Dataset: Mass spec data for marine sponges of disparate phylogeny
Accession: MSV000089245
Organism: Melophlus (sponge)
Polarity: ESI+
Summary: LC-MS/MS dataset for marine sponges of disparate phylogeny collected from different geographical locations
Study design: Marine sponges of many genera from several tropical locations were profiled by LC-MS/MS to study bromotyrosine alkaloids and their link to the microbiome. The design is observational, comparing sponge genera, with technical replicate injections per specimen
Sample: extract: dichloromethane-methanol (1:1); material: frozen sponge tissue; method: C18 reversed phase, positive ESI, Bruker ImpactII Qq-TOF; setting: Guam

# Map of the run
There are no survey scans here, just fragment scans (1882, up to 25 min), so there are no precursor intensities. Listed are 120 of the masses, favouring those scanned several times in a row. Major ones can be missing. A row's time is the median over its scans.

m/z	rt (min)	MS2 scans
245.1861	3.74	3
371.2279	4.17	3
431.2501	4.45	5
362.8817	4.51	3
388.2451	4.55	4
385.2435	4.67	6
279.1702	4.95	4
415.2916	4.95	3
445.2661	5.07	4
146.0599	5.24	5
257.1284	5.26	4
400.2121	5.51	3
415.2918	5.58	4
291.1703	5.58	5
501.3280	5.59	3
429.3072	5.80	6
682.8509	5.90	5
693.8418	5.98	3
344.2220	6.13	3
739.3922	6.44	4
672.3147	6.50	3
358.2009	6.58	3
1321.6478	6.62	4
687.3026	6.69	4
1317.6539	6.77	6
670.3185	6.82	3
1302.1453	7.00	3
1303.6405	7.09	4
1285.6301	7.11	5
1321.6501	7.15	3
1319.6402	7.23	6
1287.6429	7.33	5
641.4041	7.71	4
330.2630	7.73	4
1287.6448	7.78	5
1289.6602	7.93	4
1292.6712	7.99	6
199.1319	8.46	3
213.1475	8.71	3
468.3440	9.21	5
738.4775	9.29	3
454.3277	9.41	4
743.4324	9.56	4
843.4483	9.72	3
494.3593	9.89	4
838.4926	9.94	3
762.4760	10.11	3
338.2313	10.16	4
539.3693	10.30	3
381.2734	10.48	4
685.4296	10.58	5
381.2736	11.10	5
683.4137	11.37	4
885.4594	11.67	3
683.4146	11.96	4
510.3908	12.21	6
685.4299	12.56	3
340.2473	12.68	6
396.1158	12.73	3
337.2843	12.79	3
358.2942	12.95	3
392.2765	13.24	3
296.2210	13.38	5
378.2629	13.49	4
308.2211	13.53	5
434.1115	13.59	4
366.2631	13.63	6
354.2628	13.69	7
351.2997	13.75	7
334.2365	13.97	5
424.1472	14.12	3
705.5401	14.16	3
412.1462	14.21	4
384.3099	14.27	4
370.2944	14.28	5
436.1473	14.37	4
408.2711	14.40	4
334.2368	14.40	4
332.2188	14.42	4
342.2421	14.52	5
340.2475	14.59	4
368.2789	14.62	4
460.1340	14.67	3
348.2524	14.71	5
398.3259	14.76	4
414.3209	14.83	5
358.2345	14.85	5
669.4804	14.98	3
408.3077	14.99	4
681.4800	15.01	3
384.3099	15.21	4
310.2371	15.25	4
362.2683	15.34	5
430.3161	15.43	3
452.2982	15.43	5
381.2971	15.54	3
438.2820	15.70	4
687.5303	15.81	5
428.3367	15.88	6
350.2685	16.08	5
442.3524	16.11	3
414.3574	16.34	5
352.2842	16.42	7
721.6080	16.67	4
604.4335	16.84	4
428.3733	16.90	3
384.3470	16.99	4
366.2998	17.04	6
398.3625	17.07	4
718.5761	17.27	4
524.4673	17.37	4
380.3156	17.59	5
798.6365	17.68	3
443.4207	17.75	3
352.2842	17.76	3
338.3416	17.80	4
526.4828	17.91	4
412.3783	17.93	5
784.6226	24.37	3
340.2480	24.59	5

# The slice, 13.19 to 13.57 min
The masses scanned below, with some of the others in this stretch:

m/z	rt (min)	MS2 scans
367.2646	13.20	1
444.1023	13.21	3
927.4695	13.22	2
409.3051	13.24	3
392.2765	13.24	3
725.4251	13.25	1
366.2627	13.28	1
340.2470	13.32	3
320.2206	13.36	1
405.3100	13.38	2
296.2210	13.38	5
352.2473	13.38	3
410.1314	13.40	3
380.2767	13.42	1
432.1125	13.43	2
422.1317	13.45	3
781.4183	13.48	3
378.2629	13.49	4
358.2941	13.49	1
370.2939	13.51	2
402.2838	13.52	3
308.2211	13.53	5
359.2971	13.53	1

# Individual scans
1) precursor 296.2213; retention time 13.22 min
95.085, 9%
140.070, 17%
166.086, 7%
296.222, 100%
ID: C17H30NO3+; most likely C17H29NO3 as [M+H]+. No structure assigned. Confidence 0.89.
Peaks:
- 95.085 = C7H11+
- 140.070 = C7H10NO2+ (loss of C10H20O)
- 166.086 = C9H12NO2+ (loss of C8H18O)
- 296.222 = C17H30NO3+ (precursor)

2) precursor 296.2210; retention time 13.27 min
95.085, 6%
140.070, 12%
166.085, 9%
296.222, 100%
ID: C17H30NO3+; most likely C17H29NO3 as [M+H]+. No structure assigned. Confidence 0.89.
Peaks:
- 95.085 = C7H11+
- 140.070 = C7H10NO2+ (loss of C10H20O)
- 166.085 = C9H12NO2+ (loss of C8H18O)
- 296.222 = C17H30NO3+ (precursor)

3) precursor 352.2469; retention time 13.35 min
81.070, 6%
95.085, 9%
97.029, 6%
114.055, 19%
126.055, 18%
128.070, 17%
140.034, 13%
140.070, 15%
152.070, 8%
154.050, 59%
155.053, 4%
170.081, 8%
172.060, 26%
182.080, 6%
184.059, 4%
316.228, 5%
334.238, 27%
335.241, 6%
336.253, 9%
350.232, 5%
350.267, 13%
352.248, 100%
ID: C20H34NO4+; most likely C20H33NO4 as [M+H]+. No structure assigned. Confidence 0.93.
Peaks:
- 81.070 = C6H9+
- 95.085 = C7H11+
- 97.029 = C5H5O2+
- 114.055 = C5H8NO2+
- 126.055 = C6H8NO2+
- 128.070 = C6H10NO2+
- 140.034 = C6H6NO3+
- 140.070 = C7H10NO2+
- 152.070 = C8H10NO2+
- 154.050 = C7H8NO3+ (loss of C13H26O)
- 170.081 = C8H12NO3+ (loss of C12H22O)
- 172.060 = C7H10NO4+ (loss of C13H24)
- 182.080 = C9H12NO3+ (loss of C11H22O)
- 184.059 = C8H10NO4+ (loss of C12H24)
- 316.228 = C20H30NO2+ (loss of 2 H2O)
- 334.238 = C20H32NO3+ (loss of H2O)
- 352.248 = C20H34NO4+ (precursor)

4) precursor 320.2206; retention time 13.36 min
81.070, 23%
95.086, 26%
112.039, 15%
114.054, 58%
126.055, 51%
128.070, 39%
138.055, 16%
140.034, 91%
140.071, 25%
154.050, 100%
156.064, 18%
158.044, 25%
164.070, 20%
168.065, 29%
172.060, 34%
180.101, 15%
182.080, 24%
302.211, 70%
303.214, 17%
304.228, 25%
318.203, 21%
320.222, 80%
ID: C19H30NO3+; most likely C19H29NO3 as [M+H]+. No structure assigned. Confidence 0.93.
Peaks:
- 81.070 = C6H9+
- 95.086 = C7H11+
- 112.039 = C5H6NO2+
- 114.054 = C5H8NO2+
- 126.055 = C6H8NO2+ (loss of C13H22O)
- 128.070 = C6H10NO2+ (loss of C13H20O)
- 138.055 = C7H8NO2+ (loss of C12H22O)
- 140.034 = C6H6NO3+ (loss of C13H24)
- 140.071 = C7H10NO2+ (loss of C12H20O)
- 154.050 = C7H8NO3+ (loss of C12H22)
- 156.064 = C7H10NO3+ (loss of C12H20)
- 164.070 = C9H10NO2+ (loss of C10H20O)
- 168.065 = C8H10NO3+ (loss of C11H20)
- 180.101 = C10H14NO2+ (loss of C9H16O)
- 182.080 = C9H12NO3+ (loss of C10H18)
- 302.211 = C19H28NO2+ (loss of H2O)
- 320.222 = C19H30NO3+ (precursor)

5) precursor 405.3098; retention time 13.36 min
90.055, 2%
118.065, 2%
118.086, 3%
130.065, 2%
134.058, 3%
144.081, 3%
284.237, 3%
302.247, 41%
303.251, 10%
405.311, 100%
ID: Best ion formula, uncertain: C24H41N2O3+. Confidence 0.73.
Peaks:
- 90.055 = C3H8NO2+
- 118.065 = C8H8N+
- 118.086 = C5H12NO2+
- 130.065 = C9H8N+
- 144.081 = C10H10N+
- 284.237 = C20H30N+ (loss of C4H11NO3)
- 302.247 = C20H32NO+ (loss of C4H9NO2)
- 405.311 = C24H41N2O3+ (precursor)

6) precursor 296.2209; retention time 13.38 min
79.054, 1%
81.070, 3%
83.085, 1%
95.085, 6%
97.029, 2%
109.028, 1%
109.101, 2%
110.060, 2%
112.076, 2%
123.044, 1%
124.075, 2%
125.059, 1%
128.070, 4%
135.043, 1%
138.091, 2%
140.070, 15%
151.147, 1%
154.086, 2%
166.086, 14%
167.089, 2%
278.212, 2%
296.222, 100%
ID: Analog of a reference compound (CCCCCCCCCCCC(=O)c1c(O)c(C)n(C)c1O); mass difference -14.0157, -CH2. So [M+H]+ of C17H29NO3. Reads as one CH2 fewer (demethylated form or lower homolog).
Peaks:
- 79.054 = C6H7+
- 81.070 = C6H9+
- 83.085 = C6H11+
- 95.085 = C7H11+
- 97.029 = C5H5O2+ (loss of C12H25NO)
- 109.028 = C6H5O2+ (loss of C11H25NO)
- 109.101 = C8H13+ (loss of C9H17NO3)
- 110.060 = C6H8NO+ (loss of C11H22O2)
- 112.076 = C6H10NO+ (loss of C11H20O2)
- 123.044 = C7H7O2+ (loss of C10H23NO)
- 124.075 = C7H10NO+ (loss of C10H20O2)
- 125.059 = C7H9O2+ (loss of C10H21NO)
- 128.070 = C6H10NO2+ (loss of C11H20O)
- 135.043 = C8H7O2+
- 138.091 = C8H12NO+ (loss of C9H18O2)
- 140.070 = C7H10NO2+ (loss of C10H20O)
- 154.086 = C8H12NO2+ (loss of C9H18O)
- 166.086 = C9H12NO2+ (loss of C8H18O)
- 278.212 = C17H28NO2+ (loss of H2O)
- 296.222 = C17H30NO3+ (precursor)

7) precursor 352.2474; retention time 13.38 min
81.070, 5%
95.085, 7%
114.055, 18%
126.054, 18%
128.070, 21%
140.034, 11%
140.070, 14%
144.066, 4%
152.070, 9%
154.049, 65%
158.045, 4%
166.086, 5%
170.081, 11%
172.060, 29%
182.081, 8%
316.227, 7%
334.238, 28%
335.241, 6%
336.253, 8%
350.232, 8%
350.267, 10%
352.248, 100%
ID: C20H34NO4+; most likely C20H33NO4 as [M+H]+. No structure assigned. Confidence 0.93.
Peaks:
- 81.070 = C6H9+
- 95.085 = C7H11+
- 114.055 = C5H8NO2+
- 126.054 = C6H8NO2+
- 128.070 = C6H10NO2+
- 140.034 = C6H6NO3+
- 140.070 = C7H10NO2+
- 144.066 = C6H10NO3+
- 152.070 = C8H10NO2+
- 154.049 = C7H8NO3+ (loss of C13H26O)
- 158.045 = C6H8NO4+ (loss of C14H26)
- 166.086 = C9H12NO2+ (loss of C11H22O2)
- 170.081 = C8H12NO3+ (loss of C12H22O)
- 172.060 = C7H10NO4+ (loss of C13H24)
- 182.081 = C9H12NO3+ (loss of C11H22O)
- 316.227 = C20H30NO2+ (loss of 2 H2O)
- 334.238 = C20H32NO3+ (loss of H2O)
- 352.248 = C20H34NO4+ (precursor)

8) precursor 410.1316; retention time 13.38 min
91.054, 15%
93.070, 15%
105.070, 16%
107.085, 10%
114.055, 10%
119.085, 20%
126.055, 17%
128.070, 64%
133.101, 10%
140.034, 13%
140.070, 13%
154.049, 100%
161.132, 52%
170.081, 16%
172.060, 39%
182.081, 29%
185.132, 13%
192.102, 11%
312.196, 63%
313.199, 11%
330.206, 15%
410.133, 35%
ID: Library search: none. Ranked ion formulas (unconfirmed): C20H29BrNO3+ 0.11. Fragments with one fitting formula: 161.132 C12H17+, 140.034 C6H6NO3+, 133.101 C10H13+, 119.085 C9H11+, 114.055 C5H8NO2+, 107.085 C8H11+, 105.070 C8H9+, 93.070 C7H9+, 91.054 C7H7+.

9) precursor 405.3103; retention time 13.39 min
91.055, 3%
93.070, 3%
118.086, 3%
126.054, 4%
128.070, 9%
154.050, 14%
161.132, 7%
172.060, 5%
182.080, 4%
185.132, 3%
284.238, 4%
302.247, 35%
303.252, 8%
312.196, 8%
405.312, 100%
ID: Best ion formula, uncertain: C24H41N2O3+. Confidence 0.81.
Peaks:
- 91.055 = C7H7+
- 93.070 = C7H9+
- 118.086 = C5H12NO2+
- 126.054 = C6H8NO2+
- 128.070 = C6H10NO2+
- 154.050 = C7H8NO3+
- 161.132 = C12H17+
- 182.080 = C9H12NO3+
- 185.132 = C14H17+
- 284.238 = C20H30N+ (loss of C4H11NO3)
- 302.247 = C20H32NO+ (loss of C4H9NO2)
- 405.312 = C24H41N2O3+ (precursor)

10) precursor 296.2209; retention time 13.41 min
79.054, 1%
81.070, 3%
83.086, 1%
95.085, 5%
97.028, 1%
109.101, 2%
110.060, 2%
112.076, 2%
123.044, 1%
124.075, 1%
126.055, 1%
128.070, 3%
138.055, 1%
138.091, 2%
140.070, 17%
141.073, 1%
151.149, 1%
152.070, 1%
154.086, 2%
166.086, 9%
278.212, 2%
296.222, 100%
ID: Level 3: related to the [M+H]+ ion of a known compound, CCCCCCCCCCCC(=O)c1c(O)c(C)n(C)c1O, with -CH2 (-14.0157 Da). So [M+H]+ of C17H29NO3. Reads as one CH2 fewer (demethylated form or lower homolog).
Peaks:
- 79.054 = C6H7+
- 81.070 = C6H9+
- 83.086 = C6H11+
- 95.085 = C7H11+
- 97.028 = C5H5O2+ (loss of C12H25NO)
- 109.101 = C8H13+ (loss of C9H17NO3)
- 110.060 = C6H8NO+ (loss of C11H22O2)
- 112.076 = C6H10NO+ (loss of C11H20O2)
- 123.044 = C7H7O2+ (loss of C10H23NO)
- 124.075 = C7H10NO+ (loss of C10H20O2)
- 126.055 = C6H8NO2+ (loss of C11H22O)
- 128.070 = C6H10NO2+ (loss of C11H20O)
- 138.055 = C7H8NO2+ (loss of C10H22O)
- 138.091 = C8H12NO+ (loss of C9H18O2)
- 140.070 = C7H10NO2+ (loss of C10H20O)
- 152.070 = C8H10NO2+ (loss of C9H20O)
- 154.086 = C8H12NO2+ (loss of C9H18O)
- 166.086 = C9H12NO2+ (loss of C8H18O)
- 278.212 = C17H28NO2+ (loss of H2O)
- 296.222 = C17H30NO3+ (precursor)

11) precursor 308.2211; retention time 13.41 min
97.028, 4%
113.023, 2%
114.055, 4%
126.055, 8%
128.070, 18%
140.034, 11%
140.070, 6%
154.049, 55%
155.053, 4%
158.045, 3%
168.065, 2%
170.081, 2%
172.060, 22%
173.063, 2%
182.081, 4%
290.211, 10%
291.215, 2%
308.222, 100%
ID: C18H30NO3+; most likely C18H29NO3 as [M+H]+. No structure assigned. Confidence 0.87.
Peaks:
- 97.028 = C5H5O2+
- 113.023 = C5H5O3+ (loss of C13H25N)
- 114.055 = C5H8NO2+ (loss of C13H22O)
- 126.055 = C6H8NO2+ (loss of C12H22O)
- 128.070 = C6H10NO2+ (loss of C12H20O)
- 140.034 = C6H6NO3+ (loss of C12H24)
- 140.070 = C7H10NO2+ (loss of C11H20O)
- 154.049 = C7H8NO3+ (loss of C11H22)
- 168.065 = C8H10NO3+ (loss of C10H20)
- 170.081 = C8H12NO3+ (loss of C10H18)
- 182.081 = C9H12NO3+ (loss of C9H18)
- 290.211 = C18H28NO2+ (loss of H2O)
- 308.222 = C18H30NO3+ (precursor)

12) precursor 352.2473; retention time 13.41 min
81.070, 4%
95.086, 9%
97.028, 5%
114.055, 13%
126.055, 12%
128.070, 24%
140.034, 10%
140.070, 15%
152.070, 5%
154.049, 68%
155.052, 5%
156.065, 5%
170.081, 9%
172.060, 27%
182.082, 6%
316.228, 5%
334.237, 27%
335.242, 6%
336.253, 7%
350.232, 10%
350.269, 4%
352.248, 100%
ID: C20H34NO4+; most likely C20H33NO4 as [M+H]+. No structure assigned. Confidence 0.93.
Peaks:
- 81.070 = C6H9+
- 95.086 = C7H11+
- 97.028 = C5H5O2+
- 114.055 = C5H8NO2+
- 126.055 = C6H8NO2+
- 128.070 = C6H10NO2+
- 140.034 = C6H6NO3+
- 140.070 = C7H10NO2+
- 152.070 = C8H10NO2+
- 154.049 = C7H8NO3+ (loss of C13H26O)
- 156.065 = C7H10NO3+ (loss of C13H24O)
- 170.081 = C8H12NO3+ (loss of C12H22O)
- 172.060 = C7H10NO4+ (loss of C13H24)
- 182.082 = C9H12NO3+ (loss of C11H22O)
- 316.228 = C20H30NO2+ (loss of 2 H2O)
- 334.237 = C20H32NO3+ (loss of H2O)
- 352.248 = C20H34NO4+ (precursor)

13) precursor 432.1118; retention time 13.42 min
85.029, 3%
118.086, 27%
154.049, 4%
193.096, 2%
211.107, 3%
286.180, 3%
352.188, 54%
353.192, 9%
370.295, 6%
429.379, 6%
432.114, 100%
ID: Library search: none. Formula: undetermined. Fragments with one fitting formula: 118.086 C5H12NO2+, 85.029 C4H5O2+.

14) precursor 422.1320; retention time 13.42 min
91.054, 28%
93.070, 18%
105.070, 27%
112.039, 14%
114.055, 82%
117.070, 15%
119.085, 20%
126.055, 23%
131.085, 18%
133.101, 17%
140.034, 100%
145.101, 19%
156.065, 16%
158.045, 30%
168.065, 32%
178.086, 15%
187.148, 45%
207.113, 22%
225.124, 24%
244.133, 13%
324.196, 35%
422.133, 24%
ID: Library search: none. Formula: undetermined. Fragments with one fitting formula: 145.101 C11H13+, 140.034 C6H6NO3+, 133.101 C10H13+, 131.085 C10H11+, 119.085 C9H11+, 117.070 C9H9+, 114.055 C5H8NO2+, 112.039 C5H6NO2+, 105.070 C8H9+, 93.070 C7H9+, 91.054 C7H7+.

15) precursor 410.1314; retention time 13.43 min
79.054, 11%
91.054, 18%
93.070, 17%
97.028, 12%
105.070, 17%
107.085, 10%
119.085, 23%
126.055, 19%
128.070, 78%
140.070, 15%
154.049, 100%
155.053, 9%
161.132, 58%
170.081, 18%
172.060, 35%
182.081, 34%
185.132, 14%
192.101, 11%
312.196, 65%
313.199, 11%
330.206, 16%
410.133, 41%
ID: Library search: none. Ranked ion formulas (unconfirmed): C20H29BrNO3+ 0.12. Fragments with one fitting formula: 161.132 C12H17+, 119.085 C9H11+, 107.085 C8H11+, 105.070 C8H9+, 93.070 C7H9+, 91.054 C7H7+, 79.054 C6H7+.

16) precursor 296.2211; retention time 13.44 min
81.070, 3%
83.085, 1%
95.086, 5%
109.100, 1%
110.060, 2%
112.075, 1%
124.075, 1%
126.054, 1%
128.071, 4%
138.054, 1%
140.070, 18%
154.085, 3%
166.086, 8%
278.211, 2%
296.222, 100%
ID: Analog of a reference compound (CCCCCCCCCCCC(=O)c1c(O)c(C)n(C)c1O); mass difference -14.0157, -CH2. Formula C17H29NO3, [M+H]+. Probably one CH2 fewer (demethylated form or lower homolog); the site is not known. The scaffold is a hypothesis.
Peaks:
- 81.070 = C6H9+
- 83.085 = C6H11+
- 95.086 = C7H11+
- 109.100 = C8H13+ (loss of C9H17NO3)
- 110.060 = C6H8NO+ (loss of C11H22O2)
- 112.075 = C6H10NO+ (loss of C11H20O2)
- 124.075 = C7H10NO+ (loss of C10H20O2)
- 126.054 = C6H8NO2+ (loss of C11H22O)
- 128.071 = C6H10NO2+ (loss of C11H20O)
- 138.054 = C7H8NO2+ (loss of C10H22O)
- 140.070 = C7H10NO2+ (loss of C10H20O)
- 154.085 = C8H12NO2+ (loss of C9H18O)
- 166.086 = C9H12NO2+ (loss of C8H18O)
- 278.211 = C17H28NO2+ (loss of H2O)
- 296.222 = C17H30NO3+ (precursor)

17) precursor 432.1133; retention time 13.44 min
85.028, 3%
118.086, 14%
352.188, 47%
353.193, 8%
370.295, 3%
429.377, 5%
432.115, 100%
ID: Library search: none. Formula: undetermined. Fragments with one fitting formula: 118.086 C5H12NO2+, 85.028 C4H5O2+.

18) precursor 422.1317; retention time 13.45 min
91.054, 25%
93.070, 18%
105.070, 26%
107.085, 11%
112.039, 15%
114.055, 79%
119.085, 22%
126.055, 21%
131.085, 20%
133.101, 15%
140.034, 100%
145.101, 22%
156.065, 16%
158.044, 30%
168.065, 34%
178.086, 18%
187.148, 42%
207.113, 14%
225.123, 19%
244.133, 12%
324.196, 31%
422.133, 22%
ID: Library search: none. Ranked ion formulas (unconfirmed): C20H19F3N3O4+ 0.12. Fragments with one fitting formula: 145.101 C11H13+, 140.034 C6H6NO3+, 133.101 C10H13+, 131.085 C10H11+, 119.085 C9H11+, 114.055 C5H8NO2+, 112.039 C5H6NO2+, 107.085 C8H11+, 105.070 C8H9+, 93.070 C7H9+, 91.054 C7H7+.

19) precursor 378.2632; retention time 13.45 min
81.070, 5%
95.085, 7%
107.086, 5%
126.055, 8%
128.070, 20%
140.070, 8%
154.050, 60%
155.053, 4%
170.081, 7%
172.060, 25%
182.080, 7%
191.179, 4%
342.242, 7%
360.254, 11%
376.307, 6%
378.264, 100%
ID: The ion is C22H36NO4+. Confidence 1.00.
Peaks:
- 81.070 = C6H9+
- 95.085 = C7H11+
- 107.086 = C8H11+
- 126.055 = C6H8NO2+
- 128.070 = C6H10NO2+
- 140.070 = C7H10NO2+
- 154.050 = C7H8NO3+
- 170.081 = C8H12NO3+
- 172.060 = C7H10NO4+
- 182.080 = C9H12NO3+ (loss of C13H24O)
- 191.179 = C14H23+ (loss of C8H13NO4)
- 342.242 = C22H32NO2+ (loss of 2 H2O)
- 360.254 = C22H34NO3+ (loss of H2O)
- 378.264 = C22H36NO4+ (precursor)

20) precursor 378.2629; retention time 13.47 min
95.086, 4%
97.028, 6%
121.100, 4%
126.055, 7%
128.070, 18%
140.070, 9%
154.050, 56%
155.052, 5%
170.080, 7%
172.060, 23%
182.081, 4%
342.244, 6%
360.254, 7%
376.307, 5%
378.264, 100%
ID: The ion is C22H36NO4+. Confidence 1.00.
Peaks:
- 95.086 = C7H11+
- 97.028 = C5H5O2+
- 121.100 = C9H13+
- 126.055 = C6H8NO2+
- 128.070 = C6H10NO2+
- 140.070 = C7H10NO2+
- 154.050 = C7H8NO3+
- 170.080 = C8H12NO3+
- 172.060 = C7H10NO4+
- 182.081 = C9H12NO3+ (loss of C13H24O)
- 342.244 = C22H32NO2+ (loss of 2 H2O)
- 360.254 = C22H34NO3+ (loss of H2O)
- 378.264 = C22H36NO4+ (precursor)

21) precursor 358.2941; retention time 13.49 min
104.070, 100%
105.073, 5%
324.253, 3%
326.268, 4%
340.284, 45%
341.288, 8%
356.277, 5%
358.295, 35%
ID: The ion is C20H40NO4+. Confidence 1.00.
Peaks:
- 104.070 = C4H10NO2+
- 340.284 = C20H38NO3+ (loss of H2O)
- 358.295 = C20H40NO4+ (precursor)

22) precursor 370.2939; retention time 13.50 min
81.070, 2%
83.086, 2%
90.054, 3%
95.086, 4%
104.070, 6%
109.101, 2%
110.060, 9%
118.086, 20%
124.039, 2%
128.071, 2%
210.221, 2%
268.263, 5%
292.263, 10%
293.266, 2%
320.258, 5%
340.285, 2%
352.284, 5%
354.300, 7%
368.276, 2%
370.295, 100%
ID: The ion is C21H40NO4+. Confidence 1.00.
Peaks:
- 81.070 = C6H9+
- 83.086 = C6H11+
- 90.054 = C3H8NO2+
- 95.086 = C7H11+
- 104.070 = C4H10NO2+
- 109.101 = C8H13+
- 110.060 = C6H8NO+
- 118.086 = C5H12NO2+
- 124.039 = C6H6NO2+
- 128.071 = C6H10NO2+
- 210.221 = C14H28N+ (loss of C7H12O4)
- 268.263 = C17H34NO+ (loss of C4H6O3)
- 292.263 = C19H34NO+ (loss of C2H6O3)
- 320.258 = C20H34NO2+
- 340.285 = C20H38NO3+ (loss of CH2O)
- 352.284 = C21H38NO3+ (loss of H2O)
- 370.295 = C21H40NO4+ (precursor)

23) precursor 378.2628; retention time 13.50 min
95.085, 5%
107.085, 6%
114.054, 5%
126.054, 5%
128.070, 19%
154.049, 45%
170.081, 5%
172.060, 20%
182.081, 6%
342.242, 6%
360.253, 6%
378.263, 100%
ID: The ion is C22H36NO4+. Confidence 1.00.
Peaks:
- 95.085 = C7H11+
- 107.085 = C8H11+
- 114.054 = C5H8NO2+
- 126.054 = C6H8NO2+
- 128.070 = C6H10NO2+
- 154.049 = C7H8NO3+
- 170.081 = C8H12NO3+
- 172.060 = C7H10NO4+
- 182.081 = C9H12NO3+ (loss of C13H24O)
- 342.242 = C22H32NO2+ (loss of 2 H2O)
- 360.253 = C22H34NO3+ (loss of H2O)
- 378.263 = C22H36NO4+ (precursor)

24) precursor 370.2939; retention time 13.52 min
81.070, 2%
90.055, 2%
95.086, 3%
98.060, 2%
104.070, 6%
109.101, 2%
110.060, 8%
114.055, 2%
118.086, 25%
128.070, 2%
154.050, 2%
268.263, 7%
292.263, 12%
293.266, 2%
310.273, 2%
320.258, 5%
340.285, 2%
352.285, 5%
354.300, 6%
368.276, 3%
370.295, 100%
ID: The ion is C21H40NO4+. Confidence 1.00.
Peaks:
- 81.070 = C6H9+
- 90.055 = C3H8NO2+
- 95.086 = C7H11+
- 98.060 = C5H8NO+
- 104.070 = C4H10NO2+
- 109.101 = C8H13+
- 110.060 = C6H8NO+
- 114.055 = C5H8NO2+
- 118.086 = C5H12NO2+
- 128.070 = C6H10NO2+
- 154.050 = C7H8NO3+
- 268.263 = C17H34NO+ (loss of C4H6O3)
- 292.263 = C19H34NO+ (loss of C2H6O3)
- 310.273 = C19H36NO2+ (loss of C2H4O2)
- 320.258 = C20H34NO2+
- 340.285 = C20H38NO3+ (loss of CH2O)
- 352.285 = C21H38NO3+ (loss of H2O)
- 370.295 = C21H40NO4+ (precursor)

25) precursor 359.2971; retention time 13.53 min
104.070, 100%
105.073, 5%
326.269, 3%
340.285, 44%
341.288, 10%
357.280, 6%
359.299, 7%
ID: The ion is C20H40NO4+. What was isolated is the M+1 isotope of that ion. Confidence 0.95.

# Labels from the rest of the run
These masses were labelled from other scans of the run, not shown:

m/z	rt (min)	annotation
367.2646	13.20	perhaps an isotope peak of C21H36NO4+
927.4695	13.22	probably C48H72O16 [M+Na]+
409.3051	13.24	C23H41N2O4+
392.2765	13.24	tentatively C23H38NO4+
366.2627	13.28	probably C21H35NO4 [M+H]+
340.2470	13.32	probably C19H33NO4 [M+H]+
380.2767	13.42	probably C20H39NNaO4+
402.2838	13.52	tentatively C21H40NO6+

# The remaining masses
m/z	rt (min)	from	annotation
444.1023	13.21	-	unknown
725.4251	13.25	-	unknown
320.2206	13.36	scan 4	probably C19H29NO3 [M+H]+
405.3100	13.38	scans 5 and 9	tentatively C24H41N2O3+
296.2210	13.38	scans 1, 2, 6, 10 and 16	probably C17H29NO3 [M+H]+
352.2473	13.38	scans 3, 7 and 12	probably C20H33NO4 [M+H]+
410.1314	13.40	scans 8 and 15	unknown
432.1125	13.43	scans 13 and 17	unknown
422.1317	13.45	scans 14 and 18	unknown
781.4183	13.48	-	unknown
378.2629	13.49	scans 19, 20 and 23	C22H36NO4+
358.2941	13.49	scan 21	C20H40NO4+
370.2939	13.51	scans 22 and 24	C21H40NO4+
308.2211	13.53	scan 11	probably C18H29NO3 [M+H]+
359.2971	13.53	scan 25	perhaps an isotope peak of C20H40NO4+